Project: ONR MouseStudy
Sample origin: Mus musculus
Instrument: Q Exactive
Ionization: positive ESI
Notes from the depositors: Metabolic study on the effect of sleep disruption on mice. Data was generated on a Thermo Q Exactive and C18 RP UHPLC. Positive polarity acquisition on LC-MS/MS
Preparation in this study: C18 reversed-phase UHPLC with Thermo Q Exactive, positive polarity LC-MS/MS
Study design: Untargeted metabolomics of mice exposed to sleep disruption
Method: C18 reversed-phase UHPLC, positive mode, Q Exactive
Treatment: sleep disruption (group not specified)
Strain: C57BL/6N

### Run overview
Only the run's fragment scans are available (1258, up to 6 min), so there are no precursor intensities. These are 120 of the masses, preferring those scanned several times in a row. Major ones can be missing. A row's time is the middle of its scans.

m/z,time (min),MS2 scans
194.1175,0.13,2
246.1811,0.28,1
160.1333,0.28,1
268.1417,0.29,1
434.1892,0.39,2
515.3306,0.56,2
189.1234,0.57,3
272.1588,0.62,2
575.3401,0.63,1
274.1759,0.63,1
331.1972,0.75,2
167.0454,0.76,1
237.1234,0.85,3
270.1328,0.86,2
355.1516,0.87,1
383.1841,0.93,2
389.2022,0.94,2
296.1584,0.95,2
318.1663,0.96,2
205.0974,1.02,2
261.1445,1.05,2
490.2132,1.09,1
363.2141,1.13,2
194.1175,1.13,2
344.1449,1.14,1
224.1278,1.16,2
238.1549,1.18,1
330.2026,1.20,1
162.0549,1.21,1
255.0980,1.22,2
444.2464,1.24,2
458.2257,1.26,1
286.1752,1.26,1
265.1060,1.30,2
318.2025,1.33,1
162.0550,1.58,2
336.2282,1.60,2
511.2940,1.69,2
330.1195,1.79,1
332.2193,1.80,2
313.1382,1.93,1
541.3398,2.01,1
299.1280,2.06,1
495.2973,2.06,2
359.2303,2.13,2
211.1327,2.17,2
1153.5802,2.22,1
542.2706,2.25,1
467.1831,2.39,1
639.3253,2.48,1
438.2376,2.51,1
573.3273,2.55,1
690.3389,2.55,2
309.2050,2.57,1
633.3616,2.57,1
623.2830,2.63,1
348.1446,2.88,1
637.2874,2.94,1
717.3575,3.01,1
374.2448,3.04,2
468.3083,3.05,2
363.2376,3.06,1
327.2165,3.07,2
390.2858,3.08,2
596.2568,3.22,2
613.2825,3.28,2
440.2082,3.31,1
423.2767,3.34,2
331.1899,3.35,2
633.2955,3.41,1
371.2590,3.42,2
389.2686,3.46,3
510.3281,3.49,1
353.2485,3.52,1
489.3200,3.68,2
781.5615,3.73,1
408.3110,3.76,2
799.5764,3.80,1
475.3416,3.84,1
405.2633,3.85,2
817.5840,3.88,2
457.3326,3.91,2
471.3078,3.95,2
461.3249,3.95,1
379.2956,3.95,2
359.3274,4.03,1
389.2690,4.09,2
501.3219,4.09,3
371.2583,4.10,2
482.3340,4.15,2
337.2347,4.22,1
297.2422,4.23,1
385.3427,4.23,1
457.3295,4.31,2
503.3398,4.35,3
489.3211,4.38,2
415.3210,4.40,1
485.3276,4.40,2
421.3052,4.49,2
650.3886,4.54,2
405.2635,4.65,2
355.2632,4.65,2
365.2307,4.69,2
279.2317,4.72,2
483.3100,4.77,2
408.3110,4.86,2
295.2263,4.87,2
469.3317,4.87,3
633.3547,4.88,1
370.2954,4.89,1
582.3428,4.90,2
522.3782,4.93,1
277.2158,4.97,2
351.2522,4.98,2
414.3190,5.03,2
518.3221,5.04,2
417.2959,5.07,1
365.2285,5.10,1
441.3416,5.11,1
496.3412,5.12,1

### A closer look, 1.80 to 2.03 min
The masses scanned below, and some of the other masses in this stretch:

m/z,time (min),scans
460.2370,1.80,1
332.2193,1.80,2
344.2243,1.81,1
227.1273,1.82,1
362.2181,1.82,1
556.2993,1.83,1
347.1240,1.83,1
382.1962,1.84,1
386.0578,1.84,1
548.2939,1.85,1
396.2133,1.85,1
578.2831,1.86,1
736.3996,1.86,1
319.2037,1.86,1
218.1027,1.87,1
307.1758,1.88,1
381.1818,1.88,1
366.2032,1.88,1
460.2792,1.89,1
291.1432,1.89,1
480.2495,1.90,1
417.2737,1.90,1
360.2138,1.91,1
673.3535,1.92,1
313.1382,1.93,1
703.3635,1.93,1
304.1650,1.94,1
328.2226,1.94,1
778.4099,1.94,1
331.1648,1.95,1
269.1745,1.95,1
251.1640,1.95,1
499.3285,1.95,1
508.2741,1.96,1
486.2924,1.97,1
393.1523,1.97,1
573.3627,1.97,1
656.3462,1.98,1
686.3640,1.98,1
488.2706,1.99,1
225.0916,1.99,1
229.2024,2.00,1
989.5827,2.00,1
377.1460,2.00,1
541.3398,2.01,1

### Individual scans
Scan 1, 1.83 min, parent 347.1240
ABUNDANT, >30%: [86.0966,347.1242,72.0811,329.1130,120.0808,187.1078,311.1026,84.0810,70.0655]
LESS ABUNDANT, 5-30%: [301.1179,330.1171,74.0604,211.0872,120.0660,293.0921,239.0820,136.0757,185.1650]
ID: Ion C17H19N2O6+, likely [M+H]+ of C17H18N2O6; structure open. This scan alone may not settle the call.
Fragment ions: 70.0655 = C4H8N+; 72.0811 = C4H10N+; 74.0604 = C3H8NO+; 84.0810 = C5H10N+; 86.0966 = C5H12N+; 120.0660 = C4H10NO3+; 120.0808 = C8H10N+; 136.0757 = C8H10NO+; 211.0872 = C13H11N2O+; 239.0820 = C14H11N2O2+; 293.0921 = C17H13N2O3+ loss of 3 H2O; 301.1179 = C16H17N2O4+ loss of CH2O2; 311.1026 = C17H15N2O4+ loss of 2 H2O; 329.1130 = C17H17N2O5+ loss of H2O; 347.1242 = C17H19N2O6+ precursor
Chance of each structure for C17H18N2O6 [M+H]+: O=C(O)c1cc2c([nH]c3ccccc32)c(C(O)CC(O)C(O)CO)n1 (in silico): 0.15; other: 0.85

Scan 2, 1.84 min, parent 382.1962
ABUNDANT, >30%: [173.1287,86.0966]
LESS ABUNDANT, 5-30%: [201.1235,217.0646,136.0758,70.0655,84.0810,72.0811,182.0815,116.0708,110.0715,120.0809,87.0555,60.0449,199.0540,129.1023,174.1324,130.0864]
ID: Ion C18H28N3O6+, likely [M+H]+ of C18H27N3O6; structure open. Likely class: Polypeptides.
Fragment ions: 60.0449 = C2H6NO+; 70.0655 = C4H8N+; 72.0811 = C4H10N+; 84.0810 = C5H10N+; 86.0966 = C5H12N+; 87.0555 = C3H7N2O+; 110.0715 = C5H8N3+; 116.0708 = C5H10NO2+; 120.0809 = C8H10N+; 129.1023 = C6H13N2O+; 130.0864 = C6H12NO2+; 136.0758 = C8H10NO+; 173.1287 = C8H17N2O2+; 182.0815 = C9H12NO3+; 201.1235 = C9H17N2O3+

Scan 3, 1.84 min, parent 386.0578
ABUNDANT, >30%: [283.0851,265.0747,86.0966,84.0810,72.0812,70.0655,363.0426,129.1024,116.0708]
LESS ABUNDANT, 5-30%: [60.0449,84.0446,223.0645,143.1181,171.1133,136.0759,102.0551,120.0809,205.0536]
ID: Fragments with one fitting formula: 120.0809 C8H10N+, 116.0708 C5H10NO2+, 102.0551 C4H8NO2+, 86.0966 C5H12N+, 84.0810 C5H10N+, 84.0446 C4H6NO+, 72.0812 C4H10N+, 70.0655 C4H8N+, 60.0449 C2H6NO+. Commonly read as 120.0809 (phenylalanine immonium), 86.0966 (leucine or isoleucine immonium), 84.0810 (lysine or pipecolate immonium), though other structures fit. Ranked ion formulas (unconfirmed): C15H17ClN3O5S+, score 0.09.

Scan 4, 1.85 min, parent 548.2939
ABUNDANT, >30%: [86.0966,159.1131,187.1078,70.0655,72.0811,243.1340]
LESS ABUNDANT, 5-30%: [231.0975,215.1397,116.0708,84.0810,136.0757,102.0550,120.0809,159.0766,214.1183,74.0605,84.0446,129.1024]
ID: Ion C23H42N5O10+, likely [M+H]+ of C23H41N5O10; structure open.
Fragment ions: 70.0655 = C4H8N+; 72.0811 = C4H10N+; 74.0605 = C3H8NO+; 84.0446 = C4H6NO+; 84.0810 = C5H10N+; 86.0966 = C5H12N+; 102.0550 = C4H8NO2+; 116.0708 = C5H10NO2+; 120.0809 = C8H10N+; 129.1024 = C6H13N2O+; 136.0757 = C8H10NO+; 159.0766 = C6H11N2O3+; 159.1131 = C7H15N2O2+; 187.1078 = C8H15N2O3+; 214.1183 = C9H16N3O3+; 215.1397 = C10H19N2O3+; 231.0975 = C9H15N2O5+; 243.1340 = C11H19N2O4+
Chance of each structure for C23H41N5O10 [M+H]+: CC(C)CC(NC(=O)C(NC(=O)C(N)CO)C(C)C)C(=O)NC(CCC(=O)O)C(=O)NC(C(=O)O)C(C)O (in silico): 0.14; other: 0.86

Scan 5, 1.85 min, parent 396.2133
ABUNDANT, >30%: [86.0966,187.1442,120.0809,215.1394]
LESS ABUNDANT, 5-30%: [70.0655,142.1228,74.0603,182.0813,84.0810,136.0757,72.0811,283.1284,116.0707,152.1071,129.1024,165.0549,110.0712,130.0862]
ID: Ion C19H30N3O6+, likely [M+H]+ of C19H29N3O6; structure open. Likely class: Polypeptides.
Fragment ions: 70.0655 = C4H8N+; 72.0811 = C4H10N+; 74.0603 = C3H8NO+; 84.0810 = C5H10N+; 86.0966 = C5H12N+; 110.0712 = C5H8N3+; 116.0707 = C5H10NO2+; 120.0809 = C8H10N+; 129.1024 = C6H13N2O+; 130.0862 = C6H12NO2+; 136.0757 = C8H10NO+; 142.1228 = C8H16NO+; 152.1071 = C9H14NO+; 165.0549 = C9H9O3+; 182.0813 = C9H12NO3+; 187.1442 = C9H19N2O2+; 215.1394 = C10H19N2O3+; 283.1284 = C13H19N2O5+
Chance of each structure for C19H29N3O6 [M+H]+: Thr-Leu-Tyr, CC(C)CC(NC(=O)C(N)C(C)O)C(=O)NC(Cc1ccc(O)cc1)C(=O)O: 0.27; Thr-Ile-Tyr, CCC(C)C(NC(=O)C(N)C(C)O)C(=O)NC(Cc1ccc(O)cc1)C(=O)O: 0.11; other: 0.62

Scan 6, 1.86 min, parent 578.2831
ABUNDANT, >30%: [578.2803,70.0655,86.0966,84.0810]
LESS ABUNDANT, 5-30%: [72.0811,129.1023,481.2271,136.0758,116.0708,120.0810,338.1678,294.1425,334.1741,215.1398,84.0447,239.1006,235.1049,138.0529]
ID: Ion C25H41N5NaO9+, likely [M+Na]+ of C25H41N5O9; structure open.
Fragment ions: 70.0655 = C4H8N+; 72.0811 = C4H10N+; 84.0447 = C4H6NO+; 84.0810 = C5H10N+; 86.0966 = C5H12N+; 116.0708 = C5H10NO2+; 120.0810 = C8H10N+; 129.1023 = C6H13N2O+; 136.0758 = C8H10NO+; 138.0529 = C5H9NNaO2+; 239.1006 = C9H16N2NaO4+; 578.2803 = C25H41N5NaO9+ precursor

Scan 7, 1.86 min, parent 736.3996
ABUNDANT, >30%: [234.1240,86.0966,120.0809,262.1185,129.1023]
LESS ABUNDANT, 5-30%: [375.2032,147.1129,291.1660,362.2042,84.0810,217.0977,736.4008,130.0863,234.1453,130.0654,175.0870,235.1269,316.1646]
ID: Ion C33H54N9O10+, likely [M+H]+ of C33H53N9O10; structure open. Likely class: Polypeptides.
Fragment ions: 84.0810 = C5H10N+; 86.0966 = C5H12N+; 120.0809 = C8H10N+; 129.1023 = C6H13N2O+; 130.0654 = C9H8N+; 130.0863 = C6H12NO2+; 147.1129 = C6H15N2O2+; 175.0870 = C10H11N2O+; 217.0977 = C12H13N2O2+; 234.1240 = C12H16N3O2+; 262.1185 = C13H16N3O3+; 736.4008 = C33H54N9O10+ precursor
Chance of each structure for C33H53N9O10 [M+H]+: CC(C)CC(NC(=O)C(Cc1ccccc1)NC(=O)C(N)CC(N)=O)C(=O)NC(C)C(=O)NCC(=O)NC(CO)C(=O)NC(CCCCN)C(=O)O (in silico): 0.16; other: 0.84

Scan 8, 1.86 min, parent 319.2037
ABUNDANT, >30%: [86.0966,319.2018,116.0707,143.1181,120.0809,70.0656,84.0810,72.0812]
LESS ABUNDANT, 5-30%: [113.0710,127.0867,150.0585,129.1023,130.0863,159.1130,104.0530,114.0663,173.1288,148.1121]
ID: Fragments with one fitting formula: 120.0809 C8H10N+, 116.0707 C5H10NO2+, 113.0710 C5H9N2O+, 86.0966 C5H12N+, 84.0810 C5H10N+, 72.0812 C4H10N+, 70.0656 C4H8N+. Commonly read as 120.0809 (phenylalanine immonium), 86.0966 (leucine or isoleucine immonium), 84.0810 (lysine or pipecolate immonium), though other structures fit.

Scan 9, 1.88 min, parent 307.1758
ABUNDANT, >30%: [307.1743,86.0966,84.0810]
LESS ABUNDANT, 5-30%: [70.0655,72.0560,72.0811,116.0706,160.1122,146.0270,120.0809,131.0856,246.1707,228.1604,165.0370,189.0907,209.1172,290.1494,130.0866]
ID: Neutral losses: NH3 to 290.1494. Ranked ion formulas (unconfirmed): C15H23N4O3+, score 0.80. The first would be C15H22N4O3 as [M+H]+. Assuming C15H23N4O3+: assigned product ions: 290.1494 C15H20N3O3+, 209.1172 C12H17O3+, 189.0907 C12H13O2+, 160.1122 C11H14N+, 131.0856 C10H11+, 130.0866 C6H12NO2+, 120.0809 C8H10N+, 116.0706 C5H10NO2+, 86.0966 C5H12N+, 84.0810 C5H10N+, 72.0811 C4H10N+, 70.0655 C4H8N+.

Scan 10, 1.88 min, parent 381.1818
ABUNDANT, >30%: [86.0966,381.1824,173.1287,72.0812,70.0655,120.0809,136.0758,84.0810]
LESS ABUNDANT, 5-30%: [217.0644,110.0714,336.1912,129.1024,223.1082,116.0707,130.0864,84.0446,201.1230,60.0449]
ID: Fragments with one fitting formula: 120.0809 C8H10N+, 116.0707 C5H10NO2+, 86.0966 C5H12N+, 84.0810 C5H10N+, 84.0446 C4H6NO+, 72.0812 C4H10N+, 70.0655 C4H8N+, 60.0449 C2H6NO+. Commonly read as 120.0809 (phenylalanine immonium), 86.0966 (leucine or isoleucine immonium), 84.0810 (lysine or pipecolate immonium), though other structures fit. Ranked ion formulas (unconfirmed): C22H25N2O4+, score 0.20.

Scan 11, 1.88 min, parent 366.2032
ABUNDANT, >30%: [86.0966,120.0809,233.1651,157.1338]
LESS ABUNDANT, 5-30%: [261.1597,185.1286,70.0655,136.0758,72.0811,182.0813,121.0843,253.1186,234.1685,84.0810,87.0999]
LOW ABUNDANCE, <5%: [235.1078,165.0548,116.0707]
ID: [M+H]+ of C18H27N3O5; a weak lead is Phe-Leu-Ser, CC(C)CC(NC(=O)C(N)Cc1ccccc1)C(=O)NC(CO)C(=O)O or something close to it.
Fragment ions: 70.0655 = C4H8N+; 72.0811 = C4H10N+; 84.0810 = C5H10N+; 86.0966 = C5H12N+; 120.0809 = C8H10N+; 136.0758 = C8H10NO+; 157.1338 = C8H17N2O+; 165.0548 = C9H9O3+; 182.0813 = C9H12NO3+; 185.1286 = C9H17N2O2+; 233.1651 = C14H21N2O+; 235.1078 = C12H15N2O3+; 253.1186 = C12H17N2O4+; 261.1597 = C15H21N2O2+
Chance of each structure for C18H27N3O5 [M+H]+: Phe-Ile-Ser, CCC(C)C(NC(=O)C(N)Cc1ccccc1)C(=O)NC(CO)C(=O)O: 0.17; Phe-Leu-Ser, CC(C)CC(NC(=O)C(N)Cc1ccccc1)C(=O)NC(CO)C(=O)O: 0.17; Leu-Phe-Ser, CC(C)CC(N)C(=O)NC(Cc1ccccc1)C(=O)NC(CO)C(=O)O: 0.03; other: 0.63

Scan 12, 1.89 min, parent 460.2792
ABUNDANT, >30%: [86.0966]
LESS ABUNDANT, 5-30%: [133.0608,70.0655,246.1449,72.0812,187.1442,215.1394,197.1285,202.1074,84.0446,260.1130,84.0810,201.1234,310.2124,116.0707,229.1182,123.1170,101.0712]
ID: Ion C20H38N5O7+, likely [M+H]+ of C20H37N5O7; structure open.
Fragment ions: 70.0655 = C4H8N+; 72.0812 = C4H10N+; 84.0446 = C4H6NO+; 84.0810 = C5H10N+; 86.0966 = C5H12N+; 101.0712 = C4H9N2O+; 116.0707 = C5H10NO2+; 123.1170 = C9H15+; 133.0608 = C4H9N2O3+; 187.1442 = C9H19N2O2+; 197.1285 = C10H17N2O2+; 201.1234 = C9H17N2O3+; 202.1074 = C9H16NO4+; 215.1394 = C10H19N2O3+; 229.1182 = C10H17N2O4+; 246.1449 = C10H20N3O4+; 260.1130 = C11H18NO6+; 310.2124 = C16H28N3O3+

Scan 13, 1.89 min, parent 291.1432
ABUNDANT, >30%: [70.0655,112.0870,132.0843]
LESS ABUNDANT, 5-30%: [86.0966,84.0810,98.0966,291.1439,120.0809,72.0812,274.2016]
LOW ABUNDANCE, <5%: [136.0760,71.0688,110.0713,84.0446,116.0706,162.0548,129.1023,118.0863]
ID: Fragments with one fitting formula: 120.0809 C8H10N+, 98.0966 C6H12N+, 86.0966 C5H12N+, 84.0810 C5H10N+, 72.0812 C4H10N+, 70.0655 C4H8N+. Commonly read as 86.0966 (leucine or isoleucine immonium), 84.0810 (lysine or pipecolate immonium), 70.0655 (proline immonium), though other structures fit.

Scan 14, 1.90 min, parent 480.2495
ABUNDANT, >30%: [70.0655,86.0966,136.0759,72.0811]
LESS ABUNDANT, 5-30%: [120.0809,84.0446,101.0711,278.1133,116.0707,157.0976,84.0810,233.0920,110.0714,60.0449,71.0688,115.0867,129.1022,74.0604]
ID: Fragments with one fitting formula: 120.0809 C8H10N+, 116.0707 C5H10NO2+, 115.0867 C5H11N2O+, 101.0711 C4H9N2O+, 86.0966 C5H12N+, 84.0810 C5H10N+, 84.0446 C4H6NO+, 74.0604 C3H8NO+, 72.0811 C4H10N+, 70.0655 C4H8N+, 60.0449 C2H6NO+. Commonly read as 120.0809 (phenylalanine immonium), 86.0966 (leucine or isoleucine immonium), 84.0446 (glutamate or glutamine fragment), though other structures fit. Ranked ion formulas (unconfirmed): C27H34N3O5+, score 0.12.

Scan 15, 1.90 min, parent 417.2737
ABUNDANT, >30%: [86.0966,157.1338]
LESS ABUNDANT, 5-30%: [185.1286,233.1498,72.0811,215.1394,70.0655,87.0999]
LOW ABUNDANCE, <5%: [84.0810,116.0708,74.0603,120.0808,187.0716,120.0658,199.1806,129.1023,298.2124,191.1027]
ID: Ion formula probably C19H37N4O6+. This scan alone may not settle the call.
Fragment ions: 70.0655 = C4H8N+; 72.0811 = C4H10N+; 84.0810 = C5H10N+; 86.0966 = C5H12N+; 116.0708 = C5H10NO2+; 157.1338 = C8H17N2O+; 185.1286 = C9H17N2O2+; 215.1394 = C10H19N2O3+; 233.1498 = C10H21N2O4+

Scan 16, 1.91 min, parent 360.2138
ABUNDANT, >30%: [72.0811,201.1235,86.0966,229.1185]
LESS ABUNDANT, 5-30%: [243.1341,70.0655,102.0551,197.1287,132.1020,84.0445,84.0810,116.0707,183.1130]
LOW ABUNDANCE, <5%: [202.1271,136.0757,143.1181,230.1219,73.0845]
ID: Ion C16H30N3O6+, likely [M+H]+ of C16H29N3O6; structure open.
Fragment ions: 70.0655 = C4H8N+; 72.0811 = C4H10N+; 84.0445 = C4H6NO+; 84.0810 = C5H10N+; 86.0966 = C5H12N+; 102.0551 = C4H8NO2+; 116.0707 = C5H10NO2+; 132.1020 = C6H14NO2+; 136.0757 = C8H10NO+; 143.1181 = C7H15N2O+; 183.1130 = C9H15N2O2+; 197.1287 = C10H17N2O2+; 201.1235 = C9H17N2O3+; 229.1185 = C10H17N2O4+; 243.1341 = C11H19N2O4+
Chance of each structure for C16H29N3O6 [M+H]+: Val-Glu-Ile, CCC(C)C(NC(=O)C(CCC(=O)O)NC(=O)C(N)C(C)C)C(=O)O: 0.07; Glu-Val-Ile, CCC(C)C(NC(=O)C(NC(=O)C(N)CCC(=O)O)C(C)C)C(=O)O: 0.03; other: 0.90

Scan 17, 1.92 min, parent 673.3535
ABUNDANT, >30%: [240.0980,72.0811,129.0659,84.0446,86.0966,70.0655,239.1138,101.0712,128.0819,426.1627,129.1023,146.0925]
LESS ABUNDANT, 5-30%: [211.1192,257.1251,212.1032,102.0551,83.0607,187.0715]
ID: Ion C28H49N8O11+, likely [M+H]+ of C28H48N8O11; structure open.
Fragment ions: 70.0655 = C4H8N+; 72.0811 = C4H10N+; 83.0607 = C4H7N2+; 84.0446 = C4H6NO+; 86.0966 = C5H12N+; 101.0712 = C4H9N2O+; 102.0551 = C4H8NO2+; 128.0819 = C5H10N3O+; 129.0659 = C5H9N2O2+; 129.1023 = C6H13N2O+; 146.0925 = C5H12N3O2+; 187.0715 = C7H11N2O4+; 211.1192 = C9H15N4O2+; 212.1032 = C9H14N3O3+; 426.1627 = C17H24N5O8+

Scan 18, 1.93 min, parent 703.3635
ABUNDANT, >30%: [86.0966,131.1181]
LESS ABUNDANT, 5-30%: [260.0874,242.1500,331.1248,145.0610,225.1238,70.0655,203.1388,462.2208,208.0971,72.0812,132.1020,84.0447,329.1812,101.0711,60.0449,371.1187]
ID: Ion C29H51N8O12+, likely [M+H]+ of C29H50N8O12; structure open.
Fragment ions: 60.0449 = C2H6NO+; 70.0655 = C4H8N+; 72.0812 = C4H10N+; 84.0447 = C4H6NO+; 86.0966 = C5H12N+; 101.0711 = C4H9N2O+; 131.1181 = C6H15N2O+; 132.1020 = C6H14NO2+; 145.0610 = C5H9N2O3+; 203.1388 = C9H19N2O3+; 208.0971 = C11H14NO3+; 225.1238 = C11H17N2O3+; 242.1500 = C11H20N3O3+; 260.0874 = C9H14N3O6+; 462.2208 = C18H32N5O9+

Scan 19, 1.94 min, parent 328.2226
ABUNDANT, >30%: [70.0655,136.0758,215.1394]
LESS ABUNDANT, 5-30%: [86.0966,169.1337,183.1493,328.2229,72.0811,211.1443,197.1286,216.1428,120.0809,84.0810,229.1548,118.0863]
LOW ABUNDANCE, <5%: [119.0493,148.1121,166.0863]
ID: [M+H]+ of C16H29N3O4; a weak lead is Ile-Pro-Val, CCC(C)C(N)C(=O)N1CCCC1C(=O)NC(C(=O)O)C(C)C or something close to it.
Fragment ions: 70.0655 = C4H8N+; 72.0811 = C4H10N+; 84.0810 = C5H10N+; 86.0966 = C5H12N+; 118.0863 = C5H12NO2+; 119.0493 = C8H7O+; 120.0809 = C8H10N+; 136.0758 = C8H10NO+; 148.1121 = C10H14N+; 166.0863 = C9H12NO2+; 169.1337 = C9H17N2O+; 183.1493 = C10H19N2O+; 197.1286 = C10H17N2O2+; 211.1443 = C11H19N2O2+; 215.1394 = C10H19N2O3+; 229.1548 = C11H21N2O3+ loss of C5H9NO; 328.2229 = C16H30N3O4+ precursor

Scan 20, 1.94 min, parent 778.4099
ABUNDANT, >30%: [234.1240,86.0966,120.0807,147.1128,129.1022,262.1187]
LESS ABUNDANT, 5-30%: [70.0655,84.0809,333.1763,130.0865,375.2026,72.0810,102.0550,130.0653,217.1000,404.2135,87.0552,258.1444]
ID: Ion C35H56N9O11+, likely [M+H]+ of C35H55N9O11; structure open.
Fragment ions: 70.0655 = C4H8N+; 72.0810 = C4H10N+; 84.0809 = C5H10N+; 86.0966 = C5H12N+; 87.0552 = C3H7N2O+; 102.0550 = C4H8NO2+; 120.0807 = C8H10N+; 129.1022 = C6H13N2O+; 130.0653 = C9H8N+; 130.0865 = C6H12NO2+; 147.1128 = C6H15N2O2+; 234.1240 = C12H16N3O2+; 258.1444 = C11H20N3O4+; 262.1187 = C13H16N3O3+; 333.1763 = C13H25N4O6+

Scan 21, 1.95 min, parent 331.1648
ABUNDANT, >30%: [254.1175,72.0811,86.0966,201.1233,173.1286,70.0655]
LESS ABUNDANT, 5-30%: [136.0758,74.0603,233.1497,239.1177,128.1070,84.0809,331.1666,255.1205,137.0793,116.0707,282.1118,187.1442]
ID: Ranked ion formulas (unconfirmed): C18H23N2O4+, score 0.76. The first would be C18H22N2O4 as [M+H]+. Assuming C18H23N2O4+: fragment formulas: 282.1118 C17H16NO3+, 254.1175 C16H16NO2+, 239.1177 C15H15N2O+, 201.1233 C9H17N2O3+, 173.1286 C8H17N2O2+, 136.0758 C8H10NO+, 128.1070 C7H14NO+, 116.0707 C5H10NO2+, 86.0966 C5H12N+, 84.0809 C5H10N+, 74.0603 C3H8NO+, 72.0811 C4H10N+, 70.0655 C4H8N+.

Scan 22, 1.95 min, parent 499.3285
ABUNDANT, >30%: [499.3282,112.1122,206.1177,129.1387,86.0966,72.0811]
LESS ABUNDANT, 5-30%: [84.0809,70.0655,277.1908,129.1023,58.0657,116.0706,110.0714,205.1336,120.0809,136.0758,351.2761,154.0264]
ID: Ion formula probably C28H43N4O4+.
Fragment ions: 58.0657 = C3H8N+; 70.0655 = C4H8N+; 72.0811 = C4H10N+; 84.0809 = C5H10N+; 86.0966 = C5H12N+; 110.0714 = C5H8N3+; 112.1122 = C7H14N+; 116.0706 = C5H10NO2+; 120.0809 = C8H10N+; 129.1023 = C6H13N2O+; 129.1387 = C7H17N2+; 136.0758 = C8H10NO+; 154.0264 = C7H6O4+•; 205.1336 = C12H17N2O+; 206.1177 = C12H16NO2+; 277.1908 = C16H25N2O2+; 351.2761 = C19H35N4O2+; 499.3282 = C28H43N4O4+ precursor
Chance of each structure for C28H42N4O4 [M+H]+: O=C(CCc1ccccc1O)NCCCNCCCCNCCCNC(=O)CCc1ccccc1O: 0.11; NCCCN(CCCCN(CCCN)C(=O)CCc1ccc(O)cc1)C(=O)CCc1ccc(O)cc1 (in silico): 0.05; NCCCNCCCCN(CCCNC(=O)CCc1ccc(O)cc1)C(=O)CCc1ccc(O)cc1 (in silico): 0.03; other: 0.81

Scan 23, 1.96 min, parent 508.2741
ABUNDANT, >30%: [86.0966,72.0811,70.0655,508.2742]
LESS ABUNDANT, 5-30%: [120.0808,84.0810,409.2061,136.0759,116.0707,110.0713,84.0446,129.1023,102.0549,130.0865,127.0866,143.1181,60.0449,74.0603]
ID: Ion C22H39N5NaO7+, likely [M+Na]+ of C22H39N5O7; structure open. Likely class: Polypeptides. Another ion of the same compound would help confirm this.
Fragment ions: 60.0449 = C2H6NO+; 70.0655 = C4H8N+; 72.0811 = C4H10N+; 74.0603 = C3H8NO+; 84.0446 = C4H6NO+; 84.0810 = C5H10N+; 86.0966 = C5H12N+; 102.0549 = C4H8NO2+; 110.0713 = C5H8N3+; 116.0707 = C5H10NO2+; 120.0808 = C8H10N+; 127.0866 = C6H11N2O+; 129.1023 = C6H13N2O+; 130.0865 = C6H12NO2+; 136.0759 = C8H10NO+; 143.1181 = C7H15N2O+; 508.2742 = C22H39N5NaO7+ precursor

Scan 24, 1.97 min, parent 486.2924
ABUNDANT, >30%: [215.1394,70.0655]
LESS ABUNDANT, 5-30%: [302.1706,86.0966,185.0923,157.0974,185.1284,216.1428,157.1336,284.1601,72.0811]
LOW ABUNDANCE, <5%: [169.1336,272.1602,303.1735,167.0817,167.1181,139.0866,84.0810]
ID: Appears at about the same time as scan 23, and the two masses fit one molecule, C22H39N5O7, as [M+Na]+ there and [M+H]+ here. So this ion is probably C22H40N5O7+.
Fragment ions: 70.0655 = C4H8N+; 72.0811 = C4H10N+; 86.0966 = C5H12N+; 157.0974 = C7H13N2O2+; 157.1336 = C8H17N2O+; 185.0923 = C8H13N2O3+; 185.1284 = C9H17N2O2+; 215.1394 = C10H19N2O3+; 284.1601 = C13H22N3O4+; 302.1706 = C13H24N3O5+
Chance of each structure for C22H39N5O7 [M+H]+: CC(C)CC(NC(=O)C(C)N)C(=O)NC(CO)C(=O)N1CCCC1C(=O)NC(C(=O)O)C(C)C (in silico): 0.06; CC(C)CC(N)C(=O)NC(C)C(=O)NC(CO)C(=O)N1CCCC1C(=O)NC(C(=O)O)C(C)C (in silico): 0.06; other: 0.88

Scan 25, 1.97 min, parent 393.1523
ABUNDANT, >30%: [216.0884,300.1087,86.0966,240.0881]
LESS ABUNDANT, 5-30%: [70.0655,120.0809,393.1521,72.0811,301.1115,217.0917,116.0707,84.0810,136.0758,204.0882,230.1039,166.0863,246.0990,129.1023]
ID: Tentatively COC(=O)NC(C(=O)OC)C(O)Cc1c(C)nc2n(C)c3nc[nH]c3c(=O)n12 (C16H20N6O6, [M+H]+).
Fragment ions: 70.0655 = C4H8N+; 72.0811 = C4H10N+; 84.0810 = C5H10N+; 86.0966 = C5H12N+; 116.0707 = C5H10NO2+; 120.0809 = C8H10N+; 129.1023 = C6H13N2O+; 136.0758 = C8H10NO+; 166.0863 = C9H12NO2+; 204.0882 = C9H10N5O+; 216.0884 = C10H10N5O+; 246.0990 = C11H12N5O2+; 300.1087 = C14H14N5O3+ loss of C2H7NO3; 393.1521 = C16H21N6O6+ precursor
Chance of each structure for C16H20N6O6 [M+H]+: COC(=O)NC(C(=O)OC)C(O)Cc1c(C)nc2n(C)c3nc[nH]c3c(=O)n12: 0.61; COC(=O)NC(CC(O)c1c(C)nc2n(C)c3nc[nH]c3c(=O)n12)C(=O)OC (in silico): 0.03; other: 0.36

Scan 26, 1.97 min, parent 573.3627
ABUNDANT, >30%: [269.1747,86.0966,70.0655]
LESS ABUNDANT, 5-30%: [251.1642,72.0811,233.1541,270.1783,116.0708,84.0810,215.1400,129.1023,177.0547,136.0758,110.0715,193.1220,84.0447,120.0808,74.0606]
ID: Fragments with one fitting formula: 120.0808 C8H10N+, 116.0708 C5H10NO2+, 86.0966 C5H12N+, 84.0810 C5H10N+, 84.0447 C4H6NO+, 74.0606 C3H8NO+, 72.0811 C4H10N+, 70.0655 C4H8N+. Commonly read as 86.0966 (leucine or isoleucine immonium), 70.0655 (proline immonium), though other structures fit.

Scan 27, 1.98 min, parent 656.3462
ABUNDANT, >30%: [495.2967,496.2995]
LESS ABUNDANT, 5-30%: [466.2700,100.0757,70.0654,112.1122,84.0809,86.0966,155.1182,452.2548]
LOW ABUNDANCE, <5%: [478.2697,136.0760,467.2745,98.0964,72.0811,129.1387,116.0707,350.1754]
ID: Fragments with one fitting formula: 155.1182 C8H15N2O+, 112.1122 C7H14N+, 86.0966 C5H12N+, 84.0809 C5H10N+, 70.0654 C4H8N+.

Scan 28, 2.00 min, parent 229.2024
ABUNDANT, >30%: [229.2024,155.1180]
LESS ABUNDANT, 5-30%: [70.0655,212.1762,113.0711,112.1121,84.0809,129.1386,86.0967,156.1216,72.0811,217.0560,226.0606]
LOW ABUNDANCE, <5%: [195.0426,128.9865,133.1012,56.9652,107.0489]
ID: Ion C11H25N4O+, likely [M+H]+ of C11H24N4O; structure open.
Fragment ions: 70.0655 = C4H8N+; 72.0811 = C4H10N+; 84.0809 = C5H10N+; 86.0967 = C5H12N+; 112.1121 = C7H14N+; 113.0711 = C5H9N2O+; 129.1386 = C7H17N2+; 155.1180 = C8H15N2O+ loss of C3H10N2; 212.1762 = C11H22N3O+ loss of NH3; 229.2024 = C11H25N4O+ precursor
Chance of each structure for C11H24N4O [M+H]+: NCCCNCCCCN1CCCNC1=O (in silico): 0.15; N-(3-aminopropyl)-N'-(3-isocyanatopropyl)butane-1,4-diamine, NCCCNCCCCNCCCN=C=O: 0.03; other: 0.82

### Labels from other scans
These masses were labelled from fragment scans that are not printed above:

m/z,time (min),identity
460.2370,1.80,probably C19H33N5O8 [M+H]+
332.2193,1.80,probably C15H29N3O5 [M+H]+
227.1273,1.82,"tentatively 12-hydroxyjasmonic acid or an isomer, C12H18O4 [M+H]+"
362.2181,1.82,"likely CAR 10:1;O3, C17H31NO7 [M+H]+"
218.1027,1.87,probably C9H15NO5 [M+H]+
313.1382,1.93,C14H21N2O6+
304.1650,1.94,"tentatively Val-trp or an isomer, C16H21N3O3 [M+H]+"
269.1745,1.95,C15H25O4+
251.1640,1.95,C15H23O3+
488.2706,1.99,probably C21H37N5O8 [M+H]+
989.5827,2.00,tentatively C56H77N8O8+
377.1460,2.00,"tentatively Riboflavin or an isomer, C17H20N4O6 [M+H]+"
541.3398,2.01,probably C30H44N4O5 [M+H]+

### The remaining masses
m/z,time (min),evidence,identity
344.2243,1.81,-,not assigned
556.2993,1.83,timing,probably [M+H]+ of the molecule that gives 578.2831 (C25H41N5O9)
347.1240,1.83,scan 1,probably C17H18N2O6 [M+H]+
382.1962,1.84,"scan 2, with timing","probably C18H27N3O6 [M+H]+, though it may just be [M+Na]+ of the molecule that gives 360.2138 (C16H29N3O6)"
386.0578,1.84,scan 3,not assigned
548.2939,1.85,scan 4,probably C23H41N5O10 [M+H]+
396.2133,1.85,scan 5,probably C19H29N3O6 [M+H]+
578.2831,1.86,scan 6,probably C25H41N5O9 [M+Na]+
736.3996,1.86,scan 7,probably C33H53N9O10 [M+H]+
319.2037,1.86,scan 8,not assigned
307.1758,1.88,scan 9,not assigned
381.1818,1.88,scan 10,not assigned
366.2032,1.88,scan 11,"tentatively Phe-Leu-Ser or an isomer, C18H27N3O5 [M+H]+"
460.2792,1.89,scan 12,probably C20H37N5O7 [M+H]+
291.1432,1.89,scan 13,not assigned
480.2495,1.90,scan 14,not assigned
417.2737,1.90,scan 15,tentatively C19H37N4O6+
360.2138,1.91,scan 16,probably C16H29N3O6 [M+H]+
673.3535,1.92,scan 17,probably C28H48N8O11 [M+H]+
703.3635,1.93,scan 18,probably C29H50N8O12 [M+H]+
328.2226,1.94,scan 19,"tentatively Ile-Pro-Val or an isomer, C16H29N3O4 [M+H]+"
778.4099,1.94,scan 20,probably C35H55N9O11 [M+H]+
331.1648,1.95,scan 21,not assigned
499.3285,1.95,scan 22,tentatively C28H43N4O4+
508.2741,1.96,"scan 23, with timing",probably [M+Na]+ of the molecule that gives 486.2924 (C22H39N5O7)
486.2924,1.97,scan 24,probably C22H39N5O7 [M+H]+
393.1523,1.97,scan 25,"tentatively COC(=O)NC(C(=O)OC)C(O)Cc1c(C)nc2n(C)c3nc[nH]c3c(=O)n12, C16H20N6O6 [M+H]+"
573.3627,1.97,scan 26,not assigned
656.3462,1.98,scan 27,not assigned
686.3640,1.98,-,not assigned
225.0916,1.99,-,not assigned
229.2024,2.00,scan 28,probably C11H24N4O [M+H]+

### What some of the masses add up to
- At 1.86 min, 2 masses probably come from one molecule, C25H41N5O9: 578.2831 [M+Na]+ and 556.2993 [M+H]+.
- At 1.97 min, 2 masses probably come from one molecule, C22H39N5O7: 486.2924 [M+H]+ and 508.2741 [M+Na]+.